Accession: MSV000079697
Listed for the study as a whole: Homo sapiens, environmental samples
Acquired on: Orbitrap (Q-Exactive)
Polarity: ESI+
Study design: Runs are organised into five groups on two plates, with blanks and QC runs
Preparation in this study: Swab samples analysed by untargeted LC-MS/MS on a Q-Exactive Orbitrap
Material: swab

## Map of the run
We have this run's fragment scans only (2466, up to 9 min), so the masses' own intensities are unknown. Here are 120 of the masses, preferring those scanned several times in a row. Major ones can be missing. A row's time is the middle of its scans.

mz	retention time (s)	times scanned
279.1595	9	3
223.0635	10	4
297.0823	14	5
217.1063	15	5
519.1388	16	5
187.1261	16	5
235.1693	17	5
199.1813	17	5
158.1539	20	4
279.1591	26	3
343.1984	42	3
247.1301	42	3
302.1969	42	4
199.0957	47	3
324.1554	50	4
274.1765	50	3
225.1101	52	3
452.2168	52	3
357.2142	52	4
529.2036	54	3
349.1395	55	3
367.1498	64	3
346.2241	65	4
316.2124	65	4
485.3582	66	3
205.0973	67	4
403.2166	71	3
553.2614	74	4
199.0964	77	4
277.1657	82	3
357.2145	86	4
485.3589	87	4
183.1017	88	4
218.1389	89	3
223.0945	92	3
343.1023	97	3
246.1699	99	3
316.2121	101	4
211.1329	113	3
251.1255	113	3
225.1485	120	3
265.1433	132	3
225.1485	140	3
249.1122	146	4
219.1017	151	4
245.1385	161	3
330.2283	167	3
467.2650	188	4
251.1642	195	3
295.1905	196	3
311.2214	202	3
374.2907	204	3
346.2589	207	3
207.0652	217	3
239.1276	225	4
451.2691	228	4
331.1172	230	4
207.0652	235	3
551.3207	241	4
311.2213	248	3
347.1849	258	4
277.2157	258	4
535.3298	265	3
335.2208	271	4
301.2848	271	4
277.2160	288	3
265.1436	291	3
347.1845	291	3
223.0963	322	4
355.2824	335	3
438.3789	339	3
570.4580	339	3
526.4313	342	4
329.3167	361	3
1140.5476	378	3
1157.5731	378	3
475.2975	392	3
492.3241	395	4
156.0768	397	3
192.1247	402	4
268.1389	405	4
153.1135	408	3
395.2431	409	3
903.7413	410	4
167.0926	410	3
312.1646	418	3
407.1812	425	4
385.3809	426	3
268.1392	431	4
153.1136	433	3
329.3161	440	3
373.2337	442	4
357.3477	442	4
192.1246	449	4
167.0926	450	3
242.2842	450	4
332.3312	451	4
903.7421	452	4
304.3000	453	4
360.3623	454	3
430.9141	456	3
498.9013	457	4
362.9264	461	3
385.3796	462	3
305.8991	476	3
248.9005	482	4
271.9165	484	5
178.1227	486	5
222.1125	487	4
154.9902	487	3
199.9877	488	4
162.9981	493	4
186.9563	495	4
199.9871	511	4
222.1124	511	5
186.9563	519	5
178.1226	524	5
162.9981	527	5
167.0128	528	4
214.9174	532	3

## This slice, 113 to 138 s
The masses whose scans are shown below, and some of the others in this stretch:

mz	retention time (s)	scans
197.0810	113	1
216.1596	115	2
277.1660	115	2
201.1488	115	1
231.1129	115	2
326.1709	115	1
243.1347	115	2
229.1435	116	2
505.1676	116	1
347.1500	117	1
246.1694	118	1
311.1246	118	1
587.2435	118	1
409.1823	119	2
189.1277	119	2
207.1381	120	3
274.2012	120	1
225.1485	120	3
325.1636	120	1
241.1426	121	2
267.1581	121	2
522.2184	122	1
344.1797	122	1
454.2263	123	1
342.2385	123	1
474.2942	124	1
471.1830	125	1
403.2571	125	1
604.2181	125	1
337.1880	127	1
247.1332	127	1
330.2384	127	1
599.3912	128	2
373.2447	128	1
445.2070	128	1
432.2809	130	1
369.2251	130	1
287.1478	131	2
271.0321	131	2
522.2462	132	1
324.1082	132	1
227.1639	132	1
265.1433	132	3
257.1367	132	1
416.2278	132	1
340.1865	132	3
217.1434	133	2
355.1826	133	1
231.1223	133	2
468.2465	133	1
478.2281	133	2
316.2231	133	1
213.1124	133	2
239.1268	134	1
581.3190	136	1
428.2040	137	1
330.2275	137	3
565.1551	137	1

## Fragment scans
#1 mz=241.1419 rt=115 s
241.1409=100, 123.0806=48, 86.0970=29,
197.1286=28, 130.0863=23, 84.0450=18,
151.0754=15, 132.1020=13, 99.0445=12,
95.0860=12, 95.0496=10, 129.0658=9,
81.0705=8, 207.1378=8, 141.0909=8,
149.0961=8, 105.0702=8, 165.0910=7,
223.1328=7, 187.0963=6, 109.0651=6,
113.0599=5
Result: Low-mass fragments fit 149.0961 C10H13O+, 141.0909 C8H13O2+, 132.1020 C6H14NO2+, 113.0599 C6H9O2+, 109.0651 C7H9O+, 105.0702 C8H9+, 99.0445 C5H7O2+, 95.0860 C7H11+, 86.0970 C5H12N+.

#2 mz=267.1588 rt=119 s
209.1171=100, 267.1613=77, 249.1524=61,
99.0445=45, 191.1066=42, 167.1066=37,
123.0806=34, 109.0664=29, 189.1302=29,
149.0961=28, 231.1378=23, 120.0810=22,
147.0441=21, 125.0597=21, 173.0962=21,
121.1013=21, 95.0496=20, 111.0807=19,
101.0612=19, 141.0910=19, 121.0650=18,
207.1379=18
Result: Neutral losses: 2 H2O to 231.1378, C2H4O2 to 207.1379. Low-mass fragments fit 149.0961 C10H13O+, 141.0910 C8H13O2+, 125.0597 C7H9O2+, 121.0650 C8H9O+, 120.0810 C8H10N+, 111.0807 C7H11O+, 99.0445 C5H7O2+, 95.0496 C6H7O+.

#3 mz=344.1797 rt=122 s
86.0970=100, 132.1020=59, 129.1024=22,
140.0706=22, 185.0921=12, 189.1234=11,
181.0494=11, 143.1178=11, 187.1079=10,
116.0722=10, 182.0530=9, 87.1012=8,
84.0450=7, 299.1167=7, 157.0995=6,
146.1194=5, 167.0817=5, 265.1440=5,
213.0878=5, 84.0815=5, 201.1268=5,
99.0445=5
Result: The ion is C15H26N3O6+.
Peak assignments:
213.0878 C9H13N2O4+
201.1268 C14H17O+
189.1234 C8H17N2O3+
187.1079 C8H15N2O3+
185.0921 C8H13N2O3+
181.0494 C9H9O4+
167.0817 C8H11N2O2+
143.1178 C7H15N2O+
140.0706 C7H10NO2+
132.1020 C6H14NO2+
129.1024 C6H13N2O+
99.0445 C5H7O2+
86.0970 C5H12N+
84.0815 C5H10N+
84.0450 C4H6NO+

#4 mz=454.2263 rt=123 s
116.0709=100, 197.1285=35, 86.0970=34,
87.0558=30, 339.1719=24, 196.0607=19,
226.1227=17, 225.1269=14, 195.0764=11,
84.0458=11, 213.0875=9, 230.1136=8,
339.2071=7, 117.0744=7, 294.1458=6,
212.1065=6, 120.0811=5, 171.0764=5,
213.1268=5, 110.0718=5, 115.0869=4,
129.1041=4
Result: Low-mass fragments fit 171.0764 C7H11N2O3+, 120.0811 C8H10N+, 116.0709 C5H10NO2+, 87.0558 C3H7N2O+, 86.0970 C5H12N+.

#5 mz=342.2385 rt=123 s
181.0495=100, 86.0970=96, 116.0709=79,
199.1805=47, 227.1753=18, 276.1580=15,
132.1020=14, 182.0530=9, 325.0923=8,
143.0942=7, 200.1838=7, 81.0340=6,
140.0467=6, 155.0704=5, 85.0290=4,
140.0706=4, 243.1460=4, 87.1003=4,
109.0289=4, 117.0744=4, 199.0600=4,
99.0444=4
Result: Tentative composition C17H32N3O4+.
Peak assignments:
227.1753 C12H23N2O2+
199.1805 C11H23N2O+
181.0495 C9H9O4+
155.0704 C8H11O3+
140.0706 C7H10NO2+
132.1020 C6H14NO2+
116.0709 C5H10NO2+
86.0970 C5H12N+
85.0290 C4H5O2+
81.0340 C5H5O+
Possible structures for C17H31N3O4 [M+H]+ (probability):
Ile-Ile-Pro, CCC(C)C(N)C(=O)NC(C(=O)N1CCCC1C(=O)O)C(C)CC: 19%
Ile-Leu-Pro, CCC(C)C(N)C(=O)NC(CC(C)C)C(=O)N1CCCC1C(=O)O: 14%
Leu-Ile-Pro, CCC(C)C(NC(=O)C(N)CC(C)C)C(=O)N1CCCC1C(=O)O: 13%
Leu-Leu-Pro, CC(C)CC(N)C(=O)NC(CC(C)C)C(=O)N1CCCC1C(=O)O: 10%
other: 44%

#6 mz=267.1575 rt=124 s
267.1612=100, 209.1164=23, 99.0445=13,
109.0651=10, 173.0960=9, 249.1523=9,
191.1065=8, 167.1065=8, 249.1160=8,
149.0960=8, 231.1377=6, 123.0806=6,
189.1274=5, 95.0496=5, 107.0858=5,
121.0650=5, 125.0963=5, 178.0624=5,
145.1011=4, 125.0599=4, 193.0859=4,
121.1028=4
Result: Low-mass fragments fit 149.0960 C10H13O+, 145.1011 C11H13+, 125.0599 C7H9O2+, 121.0650 C8H9O+, 109.0651 C7H9O+, 107.0858 C8H11+, 99.0445 C5H7O2+.

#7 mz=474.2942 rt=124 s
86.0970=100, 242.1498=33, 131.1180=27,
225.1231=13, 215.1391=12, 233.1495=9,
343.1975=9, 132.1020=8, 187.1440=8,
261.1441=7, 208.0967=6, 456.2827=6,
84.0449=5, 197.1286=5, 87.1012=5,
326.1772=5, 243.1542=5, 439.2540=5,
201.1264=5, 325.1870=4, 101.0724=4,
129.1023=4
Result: Ion C21H40N5O7+, likely [M+H]+ of C21H39N5O7; structure open.
Peak assignments:
456.2827 C21H38N5O6+
439.2540 C21H35N4O6+
343.1975 C15H27N4O5+
325.1870 C15H25N4O4+
261.1441 C11H21N2O5+
242.1498 C11H20N3O3+
233.1495 C10H21N2O4+
225.1231 C11H17N2O3+
215.1391 C10H19N2O3+
208.0967 C11H14NO3+
197.1286 C10H17N2O2+
187.1440 C9H19N2O2+
132.1020 C6H14NO2+
131.1180 C6H15N2O+
86.0970 C5H12N+
84.0449 C4H6NO+

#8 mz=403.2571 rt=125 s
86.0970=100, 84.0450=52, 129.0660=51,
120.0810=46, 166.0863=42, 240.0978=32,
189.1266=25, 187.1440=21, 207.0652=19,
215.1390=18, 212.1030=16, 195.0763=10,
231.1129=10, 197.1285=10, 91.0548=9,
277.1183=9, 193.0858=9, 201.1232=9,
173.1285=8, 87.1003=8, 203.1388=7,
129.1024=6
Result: Candidate ion formulas, none certain: C21H36N2NaO4+, score 0.08. Low-mass fragments fit 129.1024 C6H13N2O+, 129.0660 C5H9N2O2+, 120.0810 C8H10N+, 91.0548 C7H7+, 86.0970 C5H12N+, 84.0450 C4H6NO+.

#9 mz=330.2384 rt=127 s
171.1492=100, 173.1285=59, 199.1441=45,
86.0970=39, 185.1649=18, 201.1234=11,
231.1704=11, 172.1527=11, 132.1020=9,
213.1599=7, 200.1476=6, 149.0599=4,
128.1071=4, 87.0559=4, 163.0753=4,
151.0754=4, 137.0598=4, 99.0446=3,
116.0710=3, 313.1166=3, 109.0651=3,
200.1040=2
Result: Ion C16H32N3O4+, likely [M+H]+ of C16H31N3O4; structure open.
Peak assignments:
231.1704 C11H23N2O3+
213.1599 C11H21N2O2+
201.1234 C9H17N2O3+
199.1441 C10H19N2O2+
185.1649 C10H21N2O+
173.1285 C8H17N2O2+
171.1492 C9H19N2O+
149.0599 C9H9O2+
132.1020 C6H14NO2+
128.1071 C7H14NO+
86.0970 C5H12N+

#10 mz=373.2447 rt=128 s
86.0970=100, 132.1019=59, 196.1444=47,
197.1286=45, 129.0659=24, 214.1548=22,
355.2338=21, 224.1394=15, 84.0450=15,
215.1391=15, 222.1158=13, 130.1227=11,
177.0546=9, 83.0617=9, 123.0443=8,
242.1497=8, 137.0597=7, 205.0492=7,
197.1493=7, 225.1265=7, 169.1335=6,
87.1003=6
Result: Ion C17H33N4O5+, likely [M+H]+ of C17H32N4O5; structure open.
Peak assignments:
355.2338 C17H31N4O4+
242.1497 C11H20N3O3+
224.1394 C11H18N3O2+
215.1391 C10H19N2O3+
214.1548 C10H20N3O2+
205.0492 C11H9O4+
197.1286 C10H17N2O2+
196.1444 C10H18N3O+
177.0546 C10H9O3+
169.1335 C9H17N2O+
137.0597 C8H9O2+
132.1019 C6H14NO2+
130.1227 C7H16NO+
129.0659 C5H9N2O2+
123.0443 C7H7O2+
86.0970 C5H12N+
84.0450 C4H6NO+
Possible structures for C17H32N4O5 [M+H]+ (probability):
Gln-Leu-Leu, CC(C)CC(NC(=O)C(CC(C)C)NC(=O)C(N)CCC(N)=O)C(=O)O: 6%
Gln-Ile-Leu, CCC(C)C(NC(=O)C(N)CCC(N)=O)C(=O)NC(CC(C)C)C(=O)O: 4%
Gln-Leu-Ile, CCC(C)C(NC(=O)C(CC(C)C)NC(=O)C(N)CCC(N)=O)C(=O)O: 3%
other: 87%

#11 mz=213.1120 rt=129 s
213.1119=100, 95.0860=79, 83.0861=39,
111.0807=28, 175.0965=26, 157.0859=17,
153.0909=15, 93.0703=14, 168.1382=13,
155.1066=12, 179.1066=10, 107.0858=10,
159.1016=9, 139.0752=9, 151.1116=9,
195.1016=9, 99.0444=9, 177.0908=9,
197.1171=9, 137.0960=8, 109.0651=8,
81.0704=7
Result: The ion is C11H17O4+.
Peak assignments:
213.1119 precursor
195.1016 C11H15O3+
177.0908 C11H13O2+
175.0965 C8H15O4+
159.1016 C8H15O3+
157.0859 C8H13O3+
155.1066 C9H15O2+
153.0909 C9H13O2+
151.1116 C10H15O+
139.0752 C8H11O2+
137.0960 C9H13O+
111.0807 C7H11O+
109.0651 C7H9O+
107.0858 C8H11+
99.0444 C5H7O2+
95.0860 C7H11+
93.0703 C7H9+
83.0861 C6H11+
81.0704 C6H9+

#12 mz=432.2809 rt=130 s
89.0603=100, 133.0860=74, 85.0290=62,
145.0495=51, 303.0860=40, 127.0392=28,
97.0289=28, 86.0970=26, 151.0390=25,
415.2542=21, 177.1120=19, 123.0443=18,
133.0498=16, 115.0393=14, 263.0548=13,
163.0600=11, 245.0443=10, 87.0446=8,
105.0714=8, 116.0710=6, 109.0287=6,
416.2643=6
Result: The ion is C18H42NO10+. Likely class: Organooxygen compounds.
Peak assignments:
415.2542 C18H39O10+
177.1120 C8H17O4+
163.0600 C6H11O5+
151.0390 C8H7O3+
145.0495 C6H9O4+
133.0498 C5H9O4+
127.0392 C6H7O3+
123.0443 C7H7O2+
115.0393 C5H7O3+
109.0287 C6H5O2+
97.0289 C5H5O2+
89.0603 C4H9O2+
87.0446 C4H7O2+
85.0290 C4H5O2+

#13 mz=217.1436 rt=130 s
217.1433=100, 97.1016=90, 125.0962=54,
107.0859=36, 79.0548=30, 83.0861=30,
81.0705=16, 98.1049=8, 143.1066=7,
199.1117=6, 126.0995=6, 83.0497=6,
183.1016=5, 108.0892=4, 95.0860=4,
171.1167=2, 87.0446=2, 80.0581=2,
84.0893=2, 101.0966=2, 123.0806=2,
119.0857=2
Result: A weak lead: MG 8:0;O, C11H22O5, [M+H-H2O]+.
Peak assignments:
217.1433 precursor
183.1016 C10H15O3+
143.1066 C8H15O2+
107.0859 C8H11+
97.1016 C7H13+
95.0860 C7H11+
83.0861 C6H11+
83.0497 C5H7O+
81.0705 C6H9+
79.0548 C6H7+

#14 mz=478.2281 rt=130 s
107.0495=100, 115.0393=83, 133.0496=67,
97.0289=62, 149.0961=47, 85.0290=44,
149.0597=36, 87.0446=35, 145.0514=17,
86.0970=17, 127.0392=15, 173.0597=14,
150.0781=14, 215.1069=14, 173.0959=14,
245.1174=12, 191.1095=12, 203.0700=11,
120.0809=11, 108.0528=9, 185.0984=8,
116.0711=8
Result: Tentatively CC(CCc1ccc(O)cc1)OC1OC(COC2OCC(O)(CO)C2O)C(O)C(O)C1O or a related isomer (C21H32O11, [M+NH4]+).
Peak assignments:
245.1174 C15H17O3+
215.1069 C14H15O2+
203.0700 C12H11O3+
173.0959 C12H13O+
173.0597 C11H9O2+
149.0961 C10H13O+
149.0597 C9H9O2+
133.0496 C5H9O4+
127.0392 C6H7O3+
115.0393 C5H7O3+
107.0495 C7H7O+
97.0289 C5H5O2+
87.0446 C4H7O2+
85.0290 C4H5O2+

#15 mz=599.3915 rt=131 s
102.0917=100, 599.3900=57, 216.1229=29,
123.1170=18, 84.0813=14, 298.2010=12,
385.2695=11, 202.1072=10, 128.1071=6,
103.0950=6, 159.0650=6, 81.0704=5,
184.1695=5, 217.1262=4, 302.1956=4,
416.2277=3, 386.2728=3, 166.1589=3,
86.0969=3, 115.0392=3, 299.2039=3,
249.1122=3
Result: Candidate ion formulas, none certain: C31H55N2O9+, score 0.17. Low-mass fragments fit 128.1071 C7H14NO+, 123.1170 C9H15+, 102.0917 C5H12NO+, 84.0813 C5H10N+.

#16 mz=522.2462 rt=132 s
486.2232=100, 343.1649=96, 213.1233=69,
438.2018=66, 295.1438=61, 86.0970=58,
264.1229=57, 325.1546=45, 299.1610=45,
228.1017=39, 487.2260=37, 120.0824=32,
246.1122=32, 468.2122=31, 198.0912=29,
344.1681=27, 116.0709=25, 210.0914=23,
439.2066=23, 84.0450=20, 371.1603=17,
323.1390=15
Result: Ion C25H36N3O9+, likely [M+H]+ of C25H35N3O9; structure open. Likely class: Carboxylic acids and derivatives.
Peak assignments:
486.2232 C25H32N3O7+
468.2122 C25H30N3O6+
438.2018 C24H28N3O5+
371.1603 C20H23N2O5+
343.1649 C19H23N2O4+
325.1546 C19H21N2O3+
299.1610 C14H23N2O5+
295.1438 C18H19N2O2+
264.1229 C14H18NO4+
246.1122 C14H16NO3+
228.1017 C14H14NO2+
213.1233 C10H17N2O3+
210.0914 C14H12NO+
198.0912 C13H12NO+
116.0709 C5H10NO2+
86.0970 C5H12N+
84.0450 C4H6NO+
Possible structures for C25H35N3O9 [M+H]+ (probability):
O=C(CNC(Cc1ccccc1)C(=O)N1CCCC1C(=O)N1CCCC1C(=O)O)C(O)C(O)C(O)CO (in silico): 14%
O=C(O)C1CCCN1C(=O)C1CCCN1C(=O)C(Cc1ccccc1)NCC1(O)OC(CO)C(O)C1O (in silico): 4%
other: 82%

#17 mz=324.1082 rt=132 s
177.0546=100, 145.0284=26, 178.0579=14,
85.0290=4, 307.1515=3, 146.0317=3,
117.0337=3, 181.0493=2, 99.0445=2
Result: The ion is C15H18NO7+.
Peak assignments:
177.0546 C10H9O3+
145.0284 C9H5O2+
85.0290 C4H5O2+

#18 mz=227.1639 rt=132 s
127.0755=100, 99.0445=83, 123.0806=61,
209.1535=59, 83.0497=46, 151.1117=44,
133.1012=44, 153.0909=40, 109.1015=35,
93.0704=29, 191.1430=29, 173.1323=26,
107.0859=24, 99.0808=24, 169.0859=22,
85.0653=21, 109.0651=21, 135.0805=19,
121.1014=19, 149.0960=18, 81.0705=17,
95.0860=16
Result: Neutral losses: H2O to 209.1535, 2 H2O to 191.1430, 3 H2O to 173.1323. Low-mass fragments fit 151.1117 C10H15O+, 127.0755 C7H11O2+, 109.1015 C8H13+, 109.0651 C7H9O+, 107.0859 C8H11+, 99.0808 C6H11O+, 99.0445 C5H7O2+, 95.0860 C7H11+, 93.0704 C7H9+, 85.0653 C5H9O+, 83.0497 C5H7O+, 81.0705 C6H9+.

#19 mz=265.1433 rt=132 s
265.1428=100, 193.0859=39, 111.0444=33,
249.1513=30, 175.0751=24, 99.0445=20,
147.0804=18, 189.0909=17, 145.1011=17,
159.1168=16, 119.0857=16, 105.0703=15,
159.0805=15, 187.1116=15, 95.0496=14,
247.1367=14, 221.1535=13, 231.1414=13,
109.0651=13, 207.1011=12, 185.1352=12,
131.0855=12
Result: Ion C15H21O4+, likely [M+H]+ of C15H20O4; structure open.
Peak assignments:
265.1428 precursor
221.1535 C14H21O2+
207.1011 C12H15O3+
193.0859 C11H13O3+
189.0909 C12H13O2+
187.1116 C13H15O+
175.0751 C11H11O2+
159.1168 C12H15+
159.0805 C11H11O+
147.0804 C10H11O+
145.1011 C11H13+
131.0855 C10H11+
119.0857 C9H11+
111.0444 C6H7O2+
109.0651 C7H9O+
105.0703 C8H9+
99.0445 C5H7O2+
95.0496 C6H7O+

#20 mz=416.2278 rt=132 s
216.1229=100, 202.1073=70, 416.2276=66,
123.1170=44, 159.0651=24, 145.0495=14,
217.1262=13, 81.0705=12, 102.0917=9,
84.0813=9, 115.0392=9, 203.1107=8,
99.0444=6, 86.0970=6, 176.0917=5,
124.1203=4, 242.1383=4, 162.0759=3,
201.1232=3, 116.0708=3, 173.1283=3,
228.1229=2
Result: Ion C20H34NO8+, likely [M+H]+ of C20H33NO8; structure open.
Peak assignments:
416.2276 precursor
242.1383 C12H20NO4+
216.1229 C10H18NO4+
202.1073 C9H16NO4+
176.0917 C7H14NO4+
159.0651 C7H11O4+
145.0495 C6H9O4+
123.1170 C9H15+
115.0392 C5H7O3+
102.0917 C5H12NO+
99.0444 C5H7O2+
86.0970 C5H12N+
84.0813 C5H10N+
81.0705 C6H9+

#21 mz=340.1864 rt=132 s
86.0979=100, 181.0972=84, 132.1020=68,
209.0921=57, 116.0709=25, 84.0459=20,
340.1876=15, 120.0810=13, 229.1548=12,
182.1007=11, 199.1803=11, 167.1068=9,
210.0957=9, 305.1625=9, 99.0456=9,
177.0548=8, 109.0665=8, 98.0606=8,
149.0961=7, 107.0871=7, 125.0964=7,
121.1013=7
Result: The ion is C16H26N3O5+.
Peak assignments:
340.1876 precursor
229.1548 C11H21N2O3+
209.0921 C10H13N2O3+
199.1803 C11H23N2O+
181.0972 C9H13N2O2+
177.0548 C10H9O3+
167.1068 C10H15O2+
149.0961 C10H13O+
132.1020 C6H14NO2+
120.0810 C8H10N+
116.0709 C5H10NO2+
98.0606 C5H8NO+
Possible structures for C16H25N3O5 [M+H]+ (probability):
CC(C)CC(NC(=O)C1CCCN1C(=O)C1CCC(=O)N1)C(=O)O (in silico): 8%
CCC(C)C(NC(=O)C1CCCN1C(=O)C1CCC(=O)N1)C(=O)O (in silico): 6%
other: 86%

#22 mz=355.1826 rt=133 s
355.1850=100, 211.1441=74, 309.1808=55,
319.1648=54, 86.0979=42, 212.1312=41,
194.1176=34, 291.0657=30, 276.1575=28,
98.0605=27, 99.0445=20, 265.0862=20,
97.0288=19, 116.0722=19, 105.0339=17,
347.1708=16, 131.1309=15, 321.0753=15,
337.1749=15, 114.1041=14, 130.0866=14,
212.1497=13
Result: Low-mass fragments fit 130.0866 C6H12NO2+, 99.0445 C5H7O2+, 98.0605 C5H8NO+, 97.0288 C5H5O2+.

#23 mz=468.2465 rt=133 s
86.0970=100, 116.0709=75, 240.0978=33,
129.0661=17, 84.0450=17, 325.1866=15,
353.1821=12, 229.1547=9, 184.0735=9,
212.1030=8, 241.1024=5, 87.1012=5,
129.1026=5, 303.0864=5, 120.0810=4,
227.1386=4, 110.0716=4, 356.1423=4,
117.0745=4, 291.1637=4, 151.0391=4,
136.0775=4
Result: Ion C21H34N5O7+, likely [M+H]+ of C21H33N5O7; structure open.
Peak assignments:
353.1821 C16H25N4O5+
325.1866 C15H25N4O4+
240.0978 C10H14N3O4+
229.1547 C11H21N2O3+
227.1386 C11H19N2O3+
212.1030 C9H14N3O3+
151.0391 C8H7O3+
129.1026 C6H13N2O+
129.0661 C5H9N2O2+
120.0810 C8H10N+
116.0709 C5H10NO2+
110.0716 C5H8N3+
86.0970 C5H12N+
84.0450 C4H6NO+
Possible structures for C21H33N5O7 [M+H]+ (probability):
CCC(C)C(NC(=O)C(CCC(N)=O)NC(=O)C1CCC(=O)N1)C(=O)N1CCCC1C(=O)O (in silico): 19%
other: 81%

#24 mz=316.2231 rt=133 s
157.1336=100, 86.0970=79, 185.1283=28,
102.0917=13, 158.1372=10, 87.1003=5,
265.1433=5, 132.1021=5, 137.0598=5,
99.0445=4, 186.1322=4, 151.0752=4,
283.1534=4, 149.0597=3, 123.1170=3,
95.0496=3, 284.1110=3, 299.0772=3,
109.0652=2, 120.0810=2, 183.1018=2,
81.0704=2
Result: Ion C15H30N3O4+, likely [M+H]+ of C15H29N3O4; structure open.
Peak assignments:
185.1283 C9H17N2O2+
157.1336 C8H17N2O+
137.0598 C8H9O2+
132.1021 C6H14NO2+
102.0917 C5H12NO+
99.0445 C5H7O2+
86.0970 C5H12N+
Possible structures for C15H29N3O4 [M+H]+ (probability):
Ala-Ile-Ile, CCC(C)C(NC(=O)C(NC(=O)C(C)N)C(C)CC)C(=O)O: 8%
Ala-Ile-Leu, CCC(C)C(NC(=O)C(C)N)C(=O)NC(CC(C)C)C(=O)O: 6%
Ala-Leu-Ile, CCC(C)C(NC(=O)C(CC(C)C)NC(=O)C(C)N)C(=O)O: 5%
Ala-Leu-Leu, CC(C)CC(NC(=O)C(CC(C)C)NC(=O)C(C)N)C(=O)O: 3%
other: 78%

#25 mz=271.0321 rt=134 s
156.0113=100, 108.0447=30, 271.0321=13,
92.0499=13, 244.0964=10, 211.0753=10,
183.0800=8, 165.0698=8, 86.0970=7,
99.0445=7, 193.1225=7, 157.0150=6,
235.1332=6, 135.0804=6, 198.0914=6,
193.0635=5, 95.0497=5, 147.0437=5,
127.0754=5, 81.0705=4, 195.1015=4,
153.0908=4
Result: Tentatively sulfamethizole, Cc1nnc(NS(=O)(=O)c2ccc(N)cc2)s1 (C9H10N4O2S2, [M+H]+). Likely class: Benzene and substituted derivatives.
Peak assignments:
271.0321 precursor
156.0113 C6H6NO2S+
108.0447 C6H6NO+
99.0445 C5H7O2+
95.0497 C6H7O+
92.0499 C6H6N+
81.0705 C6H9+
Possible structures for C9H10N4O2S2 [M+H]+ (probability):
sulfamethizole, Cc1nnc(NS(=O)(=O)c2ccc(N)cc2)s1: 58%
other: 42%

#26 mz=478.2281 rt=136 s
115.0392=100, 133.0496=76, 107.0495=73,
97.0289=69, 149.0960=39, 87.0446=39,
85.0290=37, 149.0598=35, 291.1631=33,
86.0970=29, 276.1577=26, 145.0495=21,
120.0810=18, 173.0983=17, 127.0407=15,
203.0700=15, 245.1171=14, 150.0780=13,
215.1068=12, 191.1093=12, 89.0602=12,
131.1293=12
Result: The ion is C21H36NO11+. Likely class: Fatty Acyls.
Peak assignments:
245.1171 C15H17O3+
215.1068 C14H15O2+
203.0700 C12H11O3+
149.0960 C10H13O+
149.0598 C9H9O2+
145.0495 C6H9O4+
133.0496 C5H9O4+
115.0392 C5H7O3+
107.0495 C7H7O+
97.0289 C5H5O2+
89.0602 C4H9O2+
87.0446 C4H7O2+
85.0290 C4H5O2+

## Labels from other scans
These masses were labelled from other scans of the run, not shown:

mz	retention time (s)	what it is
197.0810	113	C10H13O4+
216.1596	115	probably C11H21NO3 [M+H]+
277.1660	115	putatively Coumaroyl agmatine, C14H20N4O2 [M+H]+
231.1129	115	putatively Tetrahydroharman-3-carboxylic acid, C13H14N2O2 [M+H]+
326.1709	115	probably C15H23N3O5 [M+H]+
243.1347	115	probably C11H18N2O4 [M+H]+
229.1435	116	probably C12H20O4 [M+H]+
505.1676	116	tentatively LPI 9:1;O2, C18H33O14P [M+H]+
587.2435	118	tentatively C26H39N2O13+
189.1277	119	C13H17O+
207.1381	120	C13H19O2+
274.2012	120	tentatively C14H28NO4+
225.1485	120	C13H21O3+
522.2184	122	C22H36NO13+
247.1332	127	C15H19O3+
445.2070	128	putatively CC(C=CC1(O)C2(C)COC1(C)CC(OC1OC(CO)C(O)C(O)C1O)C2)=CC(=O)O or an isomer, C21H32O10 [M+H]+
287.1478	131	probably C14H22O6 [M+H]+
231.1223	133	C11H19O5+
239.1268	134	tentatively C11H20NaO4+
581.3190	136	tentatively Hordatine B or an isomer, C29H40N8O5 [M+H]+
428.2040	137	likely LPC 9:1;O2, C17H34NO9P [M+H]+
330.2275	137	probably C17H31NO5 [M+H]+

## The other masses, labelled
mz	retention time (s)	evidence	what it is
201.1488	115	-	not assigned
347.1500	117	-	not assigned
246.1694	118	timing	probably [M+NH4]+ of the molecule that gives 229.1435 (C12H20O4)
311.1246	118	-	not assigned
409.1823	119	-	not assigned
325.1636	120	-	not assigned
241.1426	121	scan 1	not assigned
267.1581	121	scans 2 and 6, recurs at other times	not assigned (perhaps background, or a peak's tail)
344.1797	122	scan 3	C15H26N3O6+
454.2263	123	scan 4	not assigned
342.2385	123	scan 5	tentatively C17H32N3O4+
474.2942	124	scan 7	probably C21H39N5O7 [M+H]+
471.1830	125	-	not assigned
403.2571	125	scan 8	not assigned
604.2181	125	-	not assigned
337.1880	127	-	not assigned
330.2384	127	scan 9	probably C16H31N3O4 [M+H]+
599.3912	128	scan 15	not assigned
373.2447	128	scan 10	probably C17H32N4O5 [M+H]+
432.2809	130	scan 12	C18H42NO10+
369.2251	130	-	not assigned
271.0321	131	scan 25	tentatively sulfamethizole, C9H10N4O2S2 [M+H]+, often an added standard
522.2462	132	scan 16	probably C25H35N3O9 [M+H]+
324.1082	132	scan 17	C15H18NO7+
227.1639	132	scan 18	not assigned
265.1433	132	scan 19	probably C15H20O4 [M+H]+
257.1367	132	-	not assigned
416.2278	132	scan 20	probably C20H33NO8 [M+H]+
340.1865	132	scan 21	C16H26N3O5+
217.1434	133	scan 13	tentatively MG 8:0;O, C11H22O5 [M+H-H2O]+
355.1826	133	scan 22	not assigned
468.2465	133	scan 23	probably C21H33N5O7 [M+H]+
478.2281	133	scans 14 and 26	tentatively CC(CCc1ccc(O)cc1)OC1OC(COC2OCC(O)(CO)C2O)C(O)C(O)C1O or an isomer, C21H32O11 [M+NH4]+
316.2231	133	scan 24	probably C15H29N3O4 [M+H]+
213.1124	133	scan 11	C11H17O4+
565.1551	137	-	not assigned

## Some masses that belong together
- At 116 s, 2 masses probably come from one molecule, C12H20O4: 229.1435 [M+H]+ and 246.1694 [M+NH4]+.